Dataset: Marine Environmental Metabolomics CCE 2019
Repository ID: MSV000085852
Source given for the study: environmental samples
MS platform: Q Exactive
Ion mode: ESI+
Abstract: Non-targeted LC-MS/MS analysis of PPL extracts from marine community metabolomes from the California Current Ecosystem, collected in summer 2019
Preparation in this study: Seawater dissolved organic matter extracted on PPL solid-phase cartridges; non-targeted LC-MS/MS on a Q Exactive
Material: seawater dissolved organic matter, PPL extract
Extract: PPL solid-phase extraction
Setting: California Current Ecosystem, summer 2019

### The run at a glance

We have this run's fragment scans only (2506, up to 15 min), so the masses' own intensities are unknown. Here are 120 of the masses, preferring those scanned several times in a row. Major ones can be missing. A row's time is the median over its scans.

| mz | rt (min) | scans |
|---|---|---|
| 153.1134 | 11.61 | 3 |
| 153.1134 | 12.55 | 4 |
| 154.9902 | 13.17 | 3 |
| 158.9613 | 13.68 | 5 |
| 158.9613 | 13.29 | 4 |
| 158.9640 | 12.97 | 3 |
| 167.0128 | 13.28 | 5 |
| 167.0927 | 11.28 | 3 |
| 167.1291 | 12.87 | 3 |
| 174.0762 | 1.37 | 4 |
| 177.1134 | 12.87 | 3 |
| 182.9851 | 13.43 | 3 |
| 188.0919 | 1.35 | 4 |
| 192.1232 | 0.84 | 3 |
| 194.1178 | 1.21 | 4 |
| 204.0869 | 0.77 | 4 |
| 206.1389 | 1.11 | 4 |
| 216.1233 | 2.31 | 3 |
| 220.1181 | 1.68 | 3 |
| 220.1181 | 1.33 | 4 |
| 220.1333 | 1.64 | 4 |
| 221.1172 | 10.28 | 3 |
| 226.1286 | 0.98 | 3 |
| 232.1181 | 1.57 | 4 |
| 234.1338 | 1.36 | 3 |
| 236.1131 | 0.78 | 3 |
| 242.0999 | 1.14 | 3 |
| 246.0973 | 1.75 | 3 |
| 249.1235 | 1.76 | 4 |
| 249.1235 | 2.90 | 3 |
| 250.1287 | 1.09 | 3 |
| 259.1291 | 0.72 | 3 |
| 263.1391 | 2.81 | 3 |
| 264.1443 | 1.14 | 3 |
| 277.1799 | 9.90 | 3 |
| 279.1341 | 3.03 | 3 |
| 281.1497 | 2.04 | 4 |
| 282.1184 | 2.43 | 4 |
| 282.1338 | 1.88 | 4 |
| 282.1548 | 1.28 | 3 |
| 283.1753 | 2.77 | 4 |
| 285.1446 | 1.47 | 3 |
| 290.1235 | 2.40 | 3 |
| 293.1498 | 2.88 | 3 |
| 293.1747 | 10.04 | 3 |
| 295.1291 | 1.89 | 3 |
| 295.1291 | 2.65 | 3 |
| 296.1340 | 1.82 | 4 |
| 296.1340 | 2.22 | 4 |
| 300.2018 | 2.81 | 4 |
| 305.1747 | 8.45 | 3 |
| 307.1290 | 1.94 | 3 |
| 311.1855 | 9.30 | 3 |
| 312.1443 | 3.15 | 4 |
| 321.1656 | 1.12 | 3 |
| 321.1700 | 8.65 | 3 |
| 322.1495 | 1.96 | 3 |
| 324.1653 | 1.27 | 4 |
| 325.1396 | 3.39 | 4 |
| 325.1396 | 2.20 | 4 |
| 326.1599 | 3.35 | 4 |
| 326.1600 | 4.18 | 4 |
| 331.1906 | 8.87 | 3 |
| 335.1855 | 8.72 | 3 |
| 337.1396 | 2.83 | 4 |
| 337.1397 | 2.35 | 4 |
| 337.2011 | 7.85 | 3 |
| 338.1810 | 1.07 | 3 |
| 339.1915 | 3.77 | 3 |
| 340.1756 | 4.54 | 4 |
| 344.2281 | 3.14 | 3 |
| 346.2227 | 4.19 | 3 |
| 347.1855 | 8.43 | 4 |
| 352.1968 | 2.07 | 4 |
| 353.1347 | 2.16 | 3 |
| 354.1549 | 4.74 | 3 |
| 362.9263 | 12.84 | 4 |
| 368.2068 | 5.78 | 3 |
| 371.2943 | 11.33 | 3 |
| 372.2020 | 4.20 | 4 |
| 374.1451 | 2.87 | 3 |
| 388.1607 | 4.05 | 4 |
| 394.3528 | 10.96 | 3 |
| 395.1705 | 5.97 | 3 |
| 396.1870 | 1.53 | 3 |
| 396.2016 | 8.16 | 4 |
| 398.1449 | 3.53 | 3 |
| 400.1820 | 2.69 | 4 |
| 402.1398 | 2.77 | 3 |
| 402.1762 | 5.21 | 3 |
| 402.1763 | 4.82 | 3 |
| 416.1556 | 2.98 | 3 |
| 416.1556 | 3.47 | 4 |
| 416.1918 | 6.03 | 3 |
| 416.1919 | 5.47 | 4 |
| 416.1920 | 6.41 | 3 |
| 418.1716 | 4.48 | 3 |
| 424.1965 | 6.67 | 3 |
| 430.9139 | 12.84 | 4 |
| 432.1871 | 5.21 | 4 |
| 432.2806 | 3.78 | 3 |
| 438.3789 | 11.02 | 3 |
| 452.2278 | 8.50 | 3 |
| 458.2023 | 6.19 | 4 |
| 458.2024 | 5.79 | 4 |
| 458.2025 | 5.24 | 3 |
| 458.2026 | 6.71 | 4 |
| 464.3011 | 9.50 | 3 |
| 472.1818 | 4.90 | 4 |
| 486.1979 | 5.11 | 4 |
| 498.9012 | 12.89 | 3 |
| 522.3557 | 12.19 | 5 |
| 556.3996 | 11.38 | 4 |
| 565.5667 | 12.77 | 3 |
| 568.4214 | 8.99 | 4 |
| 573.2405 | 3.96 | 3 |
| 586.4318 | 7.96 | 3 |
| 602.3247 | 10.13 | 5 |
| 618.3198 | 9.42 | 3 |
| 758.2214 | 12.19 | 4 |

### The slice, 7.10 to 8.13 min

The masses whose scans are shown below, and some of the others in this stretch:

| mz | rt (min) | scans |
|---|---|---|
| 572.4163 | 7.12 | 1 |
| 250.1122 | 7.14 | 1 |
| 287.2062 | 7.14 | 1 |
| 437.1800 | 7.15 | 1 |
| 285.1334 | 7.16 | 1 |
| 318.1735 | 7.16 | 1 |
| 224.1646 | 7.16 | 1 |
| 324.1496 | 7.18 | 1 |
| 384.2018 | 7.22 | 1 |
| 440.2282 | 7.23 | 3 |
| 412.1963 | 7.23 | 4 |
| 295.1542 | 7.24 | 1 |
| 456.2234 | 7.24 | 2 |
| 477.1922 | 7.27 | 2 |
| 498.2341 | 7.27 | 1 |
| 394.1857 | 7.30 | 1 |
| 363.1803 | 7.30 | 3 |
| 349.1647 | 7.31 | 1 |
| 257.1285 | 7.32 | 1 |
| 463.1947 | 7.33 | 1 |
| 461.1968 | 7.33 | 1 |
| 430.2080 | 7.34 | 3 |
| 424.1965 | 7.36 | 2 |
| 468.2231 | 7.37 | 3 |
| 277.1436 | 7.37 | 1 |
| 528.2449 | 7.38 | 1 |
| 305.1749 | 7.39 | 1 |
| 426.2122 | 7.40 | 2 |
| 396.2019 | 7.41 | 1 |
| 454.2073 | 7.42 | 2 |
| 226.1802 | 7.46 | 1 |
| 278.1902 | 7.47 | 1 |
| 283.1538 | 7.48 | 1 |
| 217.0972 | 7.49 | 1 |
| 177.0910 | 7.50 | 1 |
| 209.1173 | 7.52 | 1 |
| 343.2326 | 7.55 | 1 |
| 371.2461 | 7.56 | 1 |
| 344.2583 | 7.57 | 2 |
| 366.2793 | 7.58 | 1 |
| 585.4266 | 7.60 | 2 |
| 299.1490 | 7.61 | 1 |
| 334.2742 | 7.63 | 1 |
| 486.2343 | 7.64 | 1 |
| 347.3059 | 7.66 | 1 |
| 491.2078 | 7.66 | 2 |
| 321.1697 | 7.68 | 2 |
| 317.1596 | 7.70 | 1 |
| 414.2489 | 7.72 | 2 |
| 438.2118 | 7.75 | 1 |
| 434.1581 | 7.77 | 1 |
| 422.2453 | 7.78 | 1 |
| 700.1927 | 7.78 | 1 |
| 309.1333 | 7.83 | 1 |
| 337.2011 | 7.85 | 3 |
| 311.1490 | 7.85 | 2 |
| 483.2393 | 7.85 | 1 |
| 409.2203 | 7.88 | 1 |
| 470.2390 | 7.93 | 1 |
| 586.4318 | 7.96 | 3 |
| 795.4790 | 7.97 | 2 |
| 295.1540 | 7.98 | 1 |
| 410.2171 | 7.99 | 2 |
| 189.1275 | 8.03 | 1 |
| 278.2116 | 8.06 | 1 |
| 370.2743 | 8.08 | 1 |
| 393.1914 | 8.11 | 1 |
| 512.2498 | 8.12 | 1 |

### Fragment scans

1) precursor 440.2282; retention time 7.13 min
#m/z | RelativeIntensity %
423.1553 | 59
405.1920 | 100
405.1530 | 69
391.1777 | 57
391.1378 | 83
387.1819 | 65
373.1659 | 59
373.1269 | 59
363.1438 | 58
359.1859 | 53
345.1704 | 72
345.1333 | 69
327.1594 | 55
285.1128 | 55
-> C22H34NO8+; most likely C22H30O8 as [M+NH4]+. No structure assigned.

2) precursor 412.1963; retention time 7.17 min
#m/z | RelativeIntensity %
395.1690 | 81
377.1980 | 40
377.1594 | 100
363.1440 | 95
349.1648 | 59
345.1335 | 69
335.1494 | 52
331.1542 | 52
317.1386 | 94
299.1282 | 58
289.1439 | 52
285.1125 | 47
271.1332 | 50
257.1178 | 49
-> C20H30NO8+; most likely C20H26O8 as [M+NH4]+. No structure assigned.
Peak formulas, by exact mass:
m/z 363.1440 C19H23O7+
m/z 349.1648 C19H25O6+ loss of CH5NO2
m/z 345.1335 C19H21O6+
m/z 335.1494 C18H23O6+ loss of C2H7NO2
m/z 331.1542 C19H23O5+
m/z 317.1386 C18H21O5+
m/z 299.1282 C18H19O4+
m/z 289.1439 C17H21O4+ loss of C3H9NO4
m/z 285.1125 C17H17O4+
m/z 271.1332 C17H19O3+

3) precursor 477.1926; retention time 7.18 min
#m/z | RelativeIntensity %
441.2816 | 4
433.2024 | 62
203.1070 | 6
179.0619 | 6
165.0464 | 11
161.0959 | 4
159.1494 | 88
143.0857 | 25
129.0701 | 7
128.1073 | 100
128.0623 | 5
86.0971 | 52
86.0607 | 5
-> Low-mass fragments fit 159.1494 C8H19N2O+, 143.0857 C11H11+, 129.0701 C10H9+, 128.1073 C7H14NO+, 86.0971 C5H12N+, 86.0607 C4H8NO+. Possible markers: 86.0971 (leucine or isoleucine immonium).

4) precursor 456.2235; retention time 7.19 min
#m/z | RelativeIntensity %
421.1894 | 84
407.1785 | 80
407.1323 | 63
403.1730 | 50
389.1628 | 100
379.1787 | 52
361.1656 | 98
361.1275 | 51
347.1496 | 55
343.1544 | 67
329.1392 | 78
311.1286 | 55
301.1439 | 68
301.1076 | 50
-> The ion is C22H34NO9+. A better scan would help confirm this.

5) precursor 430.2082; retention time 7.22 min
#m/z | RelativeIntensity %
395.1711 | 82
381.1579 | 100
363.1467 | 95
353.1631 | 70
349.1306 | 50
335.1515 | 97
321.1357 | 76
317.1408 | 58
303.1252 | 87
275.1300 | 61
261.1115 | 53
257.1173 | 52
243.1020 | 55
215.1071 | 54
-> C20H32NO9+; most likely C20H28O9 as [M+NH4]+. No structure assigned.

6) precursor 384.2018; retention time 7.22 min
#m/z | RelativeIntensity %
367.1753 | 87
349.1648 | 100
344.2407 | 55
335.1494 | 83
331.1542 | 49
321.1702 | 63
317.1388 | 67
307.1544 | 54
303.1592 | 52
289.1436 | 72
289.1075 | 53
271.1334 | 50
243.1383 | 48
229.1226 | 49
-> C19H30NO7+; most likely C19H26O7 as [M+NH4]+. No structure assigned.
Peak formulas, by exact mass:
m/z 367.1753 C19H27O7+ loss of NH3
m/z 349.1648 C19H25O6+ loss of H2O + NH3
m/z 335.1494 C18H23O6+
m/z 331.1542 C19H23O5+ loss of 2 H2O + NH3
m/z 321.1702 C18H25O5+ loss of CH5NO2
m/z 317.1388 C18H21O5+
m/z 307.1544 C17H23O5+ loss of C2H7NO2
m/z 303.1592 C18H23O4+
m/z 289.1436 C17H21O4+
m/z 289.1075 C16H17O5+
m/z 271.1334 C17H19O3+
m/z 243.1383 C16H19O2+

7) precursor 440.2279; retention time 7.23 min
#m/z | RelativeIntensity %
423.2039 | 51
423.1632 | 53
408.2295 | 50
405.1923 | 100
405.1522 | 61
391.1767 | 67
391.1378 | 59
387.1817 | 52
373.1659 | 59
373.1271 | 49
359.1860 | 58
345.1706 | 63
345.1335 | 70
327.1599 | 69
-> C22H34NO8+; most likely C22H30O8 as [M+NH4]+. No structure assigned.
Peak formulas, by exact mass:
m/z 423.2039 C22H31O8+ loss of NH3
m/z 405.1923 C22H29O7+ loss of H2O + NH3
m/z 391.1767 C21H27O7+
m/z 387.1817 C22H27O6+ loss of 2 H2O + NH3
m/z 373.1659 C21H25O6+
m/z 359.1860 C21H27O5+
m/z 345.1706 C20H25O5+
m/z 345.1335 C19H21O6+
m/z 327.1599 C20H23O4+

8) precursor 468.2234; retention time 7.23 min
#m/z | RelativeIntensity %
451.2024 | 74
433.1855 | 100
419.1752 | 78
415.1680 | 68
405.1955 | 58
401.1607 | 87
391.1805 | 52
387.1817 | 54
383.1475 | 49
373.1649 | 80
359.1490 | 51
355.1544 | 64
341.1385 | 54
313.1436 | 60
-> C23H34NO9+; most likely C23H30O9 as [M+NH4]+. No structure assigned.
Peak formulas, by exact mass:
m/z 401.1607 C22H25O7+
m/z 387.1817 C22H27O6+
m/z 373.1649 C21H25O6+
m/z 355.1544 C21H23O5+
m/z 341.1385 C20H21O5+

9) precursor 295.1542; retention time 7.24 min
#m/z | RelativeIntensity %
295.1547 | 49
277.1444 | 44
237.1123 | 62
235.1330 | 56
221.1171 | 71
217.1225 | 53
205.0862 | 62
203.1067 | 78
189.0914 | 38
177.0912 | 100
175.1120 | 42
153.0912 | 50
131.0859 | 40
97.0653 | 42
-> The ion is C16H23O5+.
Peak formulas, by exact mass:
m/z 295.1547 C16H23O5+ precursor
m/z 277.1444 C16H21O4+ loss of H2O
m/z 237.1123 C13H17O4+ loss of C3H6O
m/z 235.1330 C14H19O3+ loss of C2H4O2
m/z 221.1171 C13H17O3+ loss of C3H6O2
m/z 217.1225 C14H17O2+ loss of C2H6O3
m/z 205.0862 C12H13O3+ loss of C4H10O2
m/z 203.1067 C13H15O2+ loss of C3H8O3
m/z 189.0914 C12H13O2+ loss of C4H10O3
m/z 177.0912 C11H13O2+ loss of C5H10O3
m/z 175.1120 C12H15O+ loss of C4H8O4
m/z 153.0912 C9H13O2+ loss of C7H10O3
m/z 131.0859 C10H11+ loss of C6H12O5
m/z 97.0653 C6H9O+ loss of C10H14O4

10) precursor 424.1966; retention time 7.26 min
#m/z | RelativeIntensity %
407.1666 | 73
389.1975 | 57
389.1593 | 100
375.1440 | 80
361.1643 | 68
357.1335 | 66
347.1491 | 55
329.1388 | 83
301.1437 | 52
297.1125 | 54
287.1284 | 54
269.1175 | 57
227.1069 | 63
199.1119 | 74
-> C21H30NO8+; most likely C21H26O8 as [M+NH4]+. No structure assigned.
Peak formulas, by exact mass:
m/z 357.1335 C20H21O6+
m/z 347.1491 C19H23O6+ loss of C2H7NO2
m/z 329.1388 C19H21O5+
m/z 301.1437 C18H21O4+ loss of C3H9NO4
m/z 297.1125 C18H17O4+
m/z 287.1284 C17H19O4+ loss of C4H11NO4
m/z 227.1069 C15H15O2+ loss of C6H15NO6
m/z 199.1119 C14H15O+

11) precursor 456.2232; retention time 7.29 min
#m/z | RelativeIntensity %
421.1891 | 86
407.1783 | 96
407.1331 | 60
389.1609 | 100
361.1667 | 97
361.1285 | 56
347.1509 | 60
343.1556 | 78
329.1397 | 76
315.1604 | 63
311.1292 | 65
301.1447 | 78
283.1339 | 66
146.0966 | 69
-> The ion is C22H34NO9+.

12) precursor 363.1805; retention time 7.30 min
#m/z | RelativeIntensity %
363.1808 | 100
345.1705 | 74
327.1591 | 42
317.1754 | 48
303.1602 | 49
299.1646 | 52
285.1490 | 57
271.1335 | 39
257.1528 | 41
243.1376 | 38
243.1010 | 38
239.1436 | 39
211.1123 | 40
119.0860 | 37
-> C20H27O6+; most likely C20H26O6 as [M+H]+. No structure assigned.
Peak formulas, by exact mass:
m/z 363.1808 C20H27O6+ precursor
m/z 345.1705 C20H25O5+ loss of H2O
m/z 317.1754 C19H25O4+ loss of CH2O2
m/z 303.1602 C18H23O4+ loss of C2H4O2
m/z 299.1646 C19H23O3+ loss of CH2O2 + H2O
m/z 285.1490 C18H21O3+ loss of C2H6O3
m/z 271.1335 C17H19O3+ loss of C3H8O3
m/z 239.1436 C17H19O+ loss of C3H8O5
m/z 211.1123 C15H15O+ loss of C5H12O5
m/z 119.0860 C9H11+

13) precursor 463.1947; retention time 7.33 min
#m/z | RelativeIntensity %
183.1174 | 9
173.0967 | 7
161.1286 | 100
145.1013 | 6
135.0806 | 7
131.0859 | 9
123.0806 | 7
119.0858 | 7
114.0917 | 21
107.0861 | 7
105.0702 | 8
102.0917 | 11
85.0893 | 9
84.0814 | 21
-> Low-mass fragments fit 161.1286 C7H17N2O2+, 135.0806 C9H11O+, 131.0859 C10H11+, 123.0806 C8H11O+, 119.0858 C9H11+, 114.0917 C6H12NO+, 107.0861 C8H11+, 105.0702 C8H9+, 102.0917 C5H12NO+, 84.0814 C5H10N+. Possible markers: 84.0814 (lysine or pipecolate immonium).

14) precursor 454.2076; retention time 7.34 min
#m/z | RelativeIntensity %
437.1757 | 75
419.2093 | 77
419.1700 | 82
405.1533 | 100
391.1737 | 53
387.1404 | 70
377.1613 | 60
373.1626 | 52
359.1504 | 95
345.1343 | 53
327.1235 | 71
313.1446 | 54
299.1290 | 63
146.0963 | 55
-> The ion is C22H32NO9+.
Peak formulas, by exact mass:
m/z 377.1613 C20H25O7+ loss of C2H7NO2
m/z 359.1504 C20H23O6+
m/z 345.1343 C19H21O6+
m/z 327.1235 C19H19O5+
m/z 313.1446 C19H21O4+

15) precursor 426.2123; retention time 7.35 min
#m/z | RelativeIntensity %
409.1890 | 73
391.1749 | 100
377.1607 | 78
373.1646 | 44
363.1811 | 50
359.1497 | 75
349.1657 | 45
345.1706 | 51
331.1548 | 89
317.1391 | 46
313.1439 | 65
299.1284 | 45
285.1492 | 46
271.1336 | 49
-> C21H32NO8+; most likely C21H28O8 as [M+NH4]+. No structure assigned.
Peak formulas, by exact mass:
m/z 377.1607 C20H25O7+
m/z 363.1811 C20H27O6+ loss of CH5NO2
m/z 359.1497 C20H23O6+
m/z 349.1657 C19H25O6+ loss of C2H7NO2
m/z 345.1706 C20H25O5+
m/z 331.1548 C19H23O5+
m/z 317.1391 C18H21O5+
m/z 313.1439 C19H21O4+
m/z 299.1284 C18H19O4+
m/z 285.1492 C18H21O3+

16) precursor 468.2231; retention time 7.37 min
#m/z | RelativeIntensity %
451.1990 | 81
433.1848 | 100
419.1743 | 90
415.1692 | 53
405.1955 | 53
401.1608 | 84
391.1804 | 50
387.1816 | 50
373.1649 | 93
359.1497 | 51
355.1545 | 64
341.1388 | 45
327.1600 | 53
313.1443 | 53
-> C23H34NO9+; most likely C23H30O9 as [M+NH4]+. No structure assigned.
Peak formulas, by exact mass:
m/z 451.1990 C23H31O9+ loss of NH3
m/z 401.1608 C22H25O7+
m/z 387.1816 C22H27O6+
m/z 373.1649 C21H25O6+
m/z 359.1497 C20H23O6+
m/z 355.1545 C21H23O5+
m/z 341.1388 C20H21O5+
m/z 327.1600 C20H23O4+

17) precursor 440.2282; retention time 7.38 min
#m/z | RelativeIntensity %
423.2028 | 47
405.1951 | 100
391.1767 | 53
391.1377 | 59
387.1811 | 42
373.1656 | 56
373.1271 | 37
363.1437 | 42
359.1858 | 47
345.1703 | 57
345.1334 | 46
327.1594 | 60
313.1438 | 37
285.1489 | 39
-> C22H34NO8+; most likely C22H30O8 as [M+NH4]+. No structure assigned.
Peak formulas, by exact mass:
m/z 423.2028 C22H31O8+ loss of NH3
m/z 391.1767 C21H27O7+
m/z 387.1811 C22H27O6+ loss of 2 H2O + NH3
m/z 373.1656 C21H25O6+
m/z 359.1858 C21H27O5+
m/z 345.1703 C20H25O5+
m/z 345.1334 C19H21O6+
m/z 327.1594 C20H23O4+
m/z 313.1438 C19H21O4+

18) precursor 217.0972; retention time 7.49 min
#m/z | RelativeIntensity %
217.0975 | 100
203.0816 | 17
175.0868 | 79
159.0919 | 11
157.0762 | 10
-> C12H13N2O2+; most likely C12H12N2O2 as [M+H]+. No structure assigned. Likely class: Diazanaphthalenes.
Peak formulas, by exact mass:
m/z 217.0975 C12H13N2O2+ precursor
m/z 203.0816 C11H11N2O2+ loss of CH2
m/z 175.0868 C10H11N2O+ loss of C2H2O
m/z 159.0919 C10H11N2+ loss of C2H2O2
m/z 157.0762 C10H9N2+ loss of C2H4O2

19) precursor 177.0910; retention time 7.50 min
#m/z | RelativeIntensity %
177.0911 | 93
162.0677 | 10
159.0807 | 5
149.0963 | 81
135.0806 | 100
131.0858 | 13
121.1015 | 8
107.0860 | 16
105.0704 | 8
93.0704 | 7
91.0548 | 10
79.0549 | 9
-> The ion is C11H13O2+.
Peak formulas, by exact mass:
m/z 177.0911 C11H13O2+ precursor
m/z 162.0677 C10H10O2+•
m/z 159.0807 C11H11O+ loss of H2O
m/z 149.0963 C10H13O+ loss of CO
m/z 135.0806 C9H11O+ loss of C2H2O
m/z 131.0858 C10H11+ loss of CH2O2
m/z 121.1015 C9H13+ loss of C2O2
m/z 107.0860 C8H11+ loss of C3H2O2
m/z 105.0704 C8H9+ loss of C3H4O2
m/z 93.0704 C7H9+ loss of C4H4O2
m/z 91.0548 C7H7+ loss of C4H6O2
m/z 79.0549 C6H7+ loss of C5H6O2

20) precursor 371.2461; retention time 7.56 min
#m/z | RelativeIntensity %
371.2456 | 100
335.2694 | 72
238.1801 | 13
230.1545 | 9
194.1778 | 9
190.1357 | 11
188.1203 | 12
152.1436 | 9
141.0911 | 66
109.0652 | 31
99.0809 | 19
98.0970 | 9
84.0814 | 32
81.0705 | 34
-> Precursor loses HCl to 335.2694. Low-mass fragments fit 152.1436 C10H18N+, 141.0911 C8H13O2+, 109.0652 C7H9O+, 99.0809 C6H11O+, 98.0970 C6H12N+, 84.0814 C5H10N+, 81.0705 C6H9+. Possible markers: 84.0814 (lysine or pipecolate immonium).

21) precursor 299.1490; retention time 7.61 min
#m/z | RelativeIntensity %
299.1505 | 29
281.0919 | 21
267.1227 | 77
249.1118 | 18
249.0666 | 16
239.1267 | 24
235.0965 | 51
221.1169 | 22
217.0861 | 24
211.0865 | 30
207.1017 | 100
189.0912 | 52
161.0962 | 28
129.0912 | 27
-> C15H23O6+; most likely C15H22O6 as [M+H]+. No structure assigned.
Peak formulas, by exact mass:
m/z 299.1505 C15H23O6+ precursor
m/z 267.1227 C14H19O5+ loss of CH4O
m/z 235.0965 C13H15O4+
m/z 217.0861 C13H13O3+
m/z 207.1017 C12H15O3+ loss of C3H8O3
m/z 189.0912 C12H13O2+
m/z 161.0962 C11H13O+ loss of C4H10O5
m/z 129.0912 C7H13O2+ loss of C8H10O4

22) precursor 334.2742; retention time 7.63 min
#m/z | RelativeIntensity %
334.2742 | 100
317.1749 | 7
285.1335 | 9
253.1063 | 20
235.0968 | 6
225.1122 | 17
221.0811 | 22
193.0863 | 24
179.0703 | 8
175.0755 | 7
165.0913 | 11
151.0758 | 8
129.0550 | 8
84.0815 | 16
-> Best ion formula, uncertain: C21H36NO2+. A better scan would help confirm this.

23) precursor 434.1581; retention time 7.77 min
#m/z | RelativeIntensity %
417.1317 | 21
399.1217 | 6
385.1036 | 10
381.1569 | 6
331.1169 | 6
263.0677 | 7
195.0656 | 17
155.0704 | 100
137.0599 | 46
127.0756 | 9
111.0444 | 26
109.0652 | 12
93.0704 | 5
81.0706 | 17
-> C19H29ClNO8+; most likely C19H25ClO8 as [M+NH4]+. No structure assigned.
Peak formulas, by exact mass:
m/z 417.1317 C19H26ClO8+ loss of NH3
m/z 399.1217 C19H24ClO7+ loss of H2O + NH3
m/z 331.1169 C12H24ClO8+ loss of C7H5N
m/z 195.0656 C10H11O4+
m/z 155.0704 C8H11O3+
m/z 137.0599 C8H9O2+
m/z 127.0756 C7H11O2+
m/z 111.0444 C6H7O2+
m/z 109.0652 C7H9O+
m/z 93.0704 C7H9+
m/z 81.0706 C6H9+

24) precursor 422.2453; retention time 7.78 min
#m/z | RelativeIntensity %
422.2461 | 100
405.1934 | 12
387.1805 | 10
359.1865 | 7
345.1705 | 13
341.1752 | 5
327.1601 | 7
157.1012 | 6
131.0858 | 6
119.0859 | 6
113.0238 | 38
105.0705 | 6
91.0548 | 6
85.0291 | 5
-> Low-mass fragments fit 157.1012 C12H13+, 131.0858 C10H11+, 119.0859 C9H11+, 113.0238 C5H5O3+, 105.0705 C8H9+, 91.0548 C7H7+, 85.0291 C4H5O2+. Possible markers: 91.0548 (benzyl or tropylium).

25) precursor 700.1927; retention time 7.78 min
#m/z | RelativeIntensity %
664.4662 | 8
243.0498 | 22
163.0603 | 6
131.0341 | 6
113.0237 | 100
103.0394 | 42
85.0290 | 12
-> C26H38NO21+; most likely C26H34O21 as [M+NH4]+. No structure assigned. Likely class: Carboxylic acids and derivatives.
Peak formulas, by exact mass:
m/z 243.0498 C10H11O7+
m/z 163.0603 C6H11O5+
m/z 131.0341 C5H7O4+
m/z 113.0237 C5H5O3+
m/z 103.0394 C4H7O3+
m/z 85.0290 C4H5O2+

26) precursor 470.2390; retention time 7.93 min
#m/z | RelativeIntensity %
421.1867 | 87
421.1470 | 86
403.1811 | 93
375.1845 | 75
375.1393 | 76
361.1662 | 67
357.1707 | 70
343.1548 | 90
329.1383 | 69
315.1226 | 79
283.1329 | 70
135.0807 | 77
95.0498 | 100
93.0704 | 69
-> The ion is C23H36NO9+.
Peak formulas, by exact mass:
m/z 421.1867 C22H29O8+
m/z 361.1662 C20H25O6+
m/z 357.1707 C21H25O5+
m/z 343.1548 C20H23O5+
m/z 135.0807 C9H11O+
m/z 95.0498 C6H7O+
m/z 93.0704 C7H9+

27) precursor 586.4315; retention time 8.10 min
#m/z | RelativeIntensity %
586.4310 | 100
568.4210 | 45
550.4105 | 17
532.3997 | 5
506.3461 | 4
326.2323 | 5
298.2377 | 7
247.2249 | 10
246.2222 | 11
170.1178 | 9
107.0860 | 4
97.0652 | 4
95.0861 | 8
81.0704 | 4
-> Best ion formula, uncertain: C32H60NO8+.
Peak formulas, by exact mass:
m/z 586.4310 C32H60NO8+ precursor
m/z 568.4210 C32H58NO7+ loss of H2O
m/z 550.4105 C32H56NO6+ loss of 2 H2O
m/z 298.2377 C17H32NO3+
m/z 246.2222 C17H28N+
m/z 170.1178 C9H16NO2+
m/z 107.0860 C8H11+
m/z 97.0652 C6H9O+
m/z 95.0861 C7H11+
m/z 81.0704 C6H9+

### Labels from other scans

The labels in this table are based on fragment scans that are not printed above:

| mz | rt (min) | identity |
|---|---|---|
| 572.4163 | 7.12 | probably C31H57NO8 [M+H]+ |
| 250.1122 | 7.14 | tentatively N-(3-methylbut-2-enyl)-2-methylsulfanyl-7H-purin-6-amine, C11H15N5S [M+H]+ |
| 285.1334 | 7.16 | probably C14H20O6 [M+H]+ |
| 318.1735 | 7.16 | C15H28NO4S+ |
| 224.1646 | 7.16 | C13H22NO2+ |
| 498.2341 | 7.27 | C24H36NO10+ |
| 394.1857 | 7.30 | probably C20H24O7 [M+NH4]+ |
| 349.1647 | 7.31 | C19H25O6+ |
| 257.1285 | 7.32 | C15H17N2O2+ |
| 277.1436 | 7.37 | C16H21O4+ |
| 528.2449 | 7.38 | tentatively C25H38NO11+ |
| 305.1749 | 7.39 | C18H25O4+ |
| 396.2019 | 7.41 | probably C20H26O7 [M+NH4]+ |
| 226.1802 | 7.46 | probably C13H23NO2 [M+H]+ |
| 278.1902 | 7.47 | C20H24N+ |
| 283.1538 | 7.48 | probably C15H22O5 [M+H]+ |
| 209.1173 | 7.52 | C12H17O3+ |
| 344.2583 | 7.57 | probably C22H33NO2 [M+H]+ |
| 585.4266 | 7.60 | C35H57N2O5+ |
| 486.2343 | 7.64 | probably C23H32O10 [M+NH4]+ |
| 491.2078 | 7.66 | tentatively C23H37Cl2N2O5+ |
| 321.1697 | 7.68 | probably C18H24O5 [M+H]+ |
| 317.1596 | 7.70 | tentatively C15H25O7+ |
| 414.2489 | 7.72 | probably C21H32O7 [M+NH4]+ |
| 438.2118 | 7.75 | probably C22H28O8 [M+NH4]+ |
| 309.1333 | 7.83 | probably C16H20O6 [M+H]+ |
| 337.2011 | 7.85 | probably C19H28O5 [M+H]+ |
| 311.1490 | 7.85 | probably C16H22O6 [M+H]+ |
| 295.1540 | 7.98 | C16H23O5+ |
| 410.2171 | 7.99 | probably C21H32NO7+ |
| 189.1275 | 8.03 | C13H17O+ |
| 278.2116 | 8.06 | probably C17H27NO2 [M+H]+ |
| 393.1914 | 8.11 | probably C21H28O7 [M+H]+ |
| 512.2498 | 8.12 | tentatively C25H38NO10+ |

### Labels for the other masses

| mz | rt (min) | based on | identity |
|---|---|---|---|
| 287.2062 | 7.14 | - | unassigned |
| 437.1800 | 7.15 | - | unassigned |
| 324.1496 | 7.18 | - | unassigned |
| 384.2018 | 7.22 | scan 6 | probably C19H26O7 [M+NH4]+ |
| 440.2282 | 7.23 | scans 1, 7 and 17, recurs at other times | probably C22H30O8 [M+NH4]+ (perhaps background, or a peak's tail) |
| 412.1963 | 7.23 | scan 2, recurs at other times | probably C20H26O8 [M+NH4]+ (perhaps background, or a peak's tail) |
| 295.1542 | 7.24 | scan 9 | C16H23O5+ |
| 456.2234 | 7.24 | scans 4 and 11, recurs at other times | probably C22H34NO9+ (perhaps background, or a peak's tail) |
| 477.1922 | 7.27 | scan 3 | unassigned |
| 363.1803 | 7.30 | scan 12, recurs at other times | probably C20H26O6 [M+H]+ (perhaps background, or a peak's tail) |
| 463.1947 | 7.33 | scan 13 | unassigned |
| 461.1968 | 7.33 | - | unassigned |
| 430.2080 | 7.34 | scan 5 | probably C20H28O9 [M+NH4]+ |
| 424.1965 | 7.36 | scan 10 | probably C21H26O8 [M+NH4]+ |
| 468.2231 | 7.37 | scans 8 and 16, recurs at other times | probably C23H30O9 [M+NH4]+ (perhaps background, or a peak's tail) |
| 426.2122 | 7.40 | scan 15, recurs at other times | probably C21H28O8 [M+NH4]+ (perhaps background, or a peak's tail) |
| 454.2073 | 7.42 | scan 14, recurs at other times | C22H32NO9+ (perhaps background, or a peak's tail) |
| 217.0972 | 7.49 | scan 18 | probably C12H12N2O2 [M+H]+ |
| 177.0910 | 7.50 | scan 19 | C11H13O2+ |
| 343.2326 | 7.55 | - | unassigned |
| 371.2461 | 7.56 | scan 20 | unassigned |
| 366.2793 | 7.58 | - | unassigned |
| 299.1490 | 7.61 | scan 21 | probably C15H22O6 [M+H]+ |
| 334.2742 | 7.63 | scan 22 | tentatively C21H36NO2+ |
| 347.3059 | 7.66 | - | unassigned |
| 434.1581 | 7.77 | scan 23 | probably C19H25ClO8 [M+NH4]+ |
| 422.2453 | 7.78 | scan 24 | unassigned |
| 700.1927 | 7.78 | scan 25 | probably C26H34O21 [M+NH4]+ |
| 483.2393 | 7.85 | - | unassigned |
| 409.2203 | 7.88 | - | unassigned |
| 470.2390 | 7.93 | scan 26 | C23H36NO9+ |
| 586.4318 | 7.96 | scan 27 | tentatively C32H60NO8+ |
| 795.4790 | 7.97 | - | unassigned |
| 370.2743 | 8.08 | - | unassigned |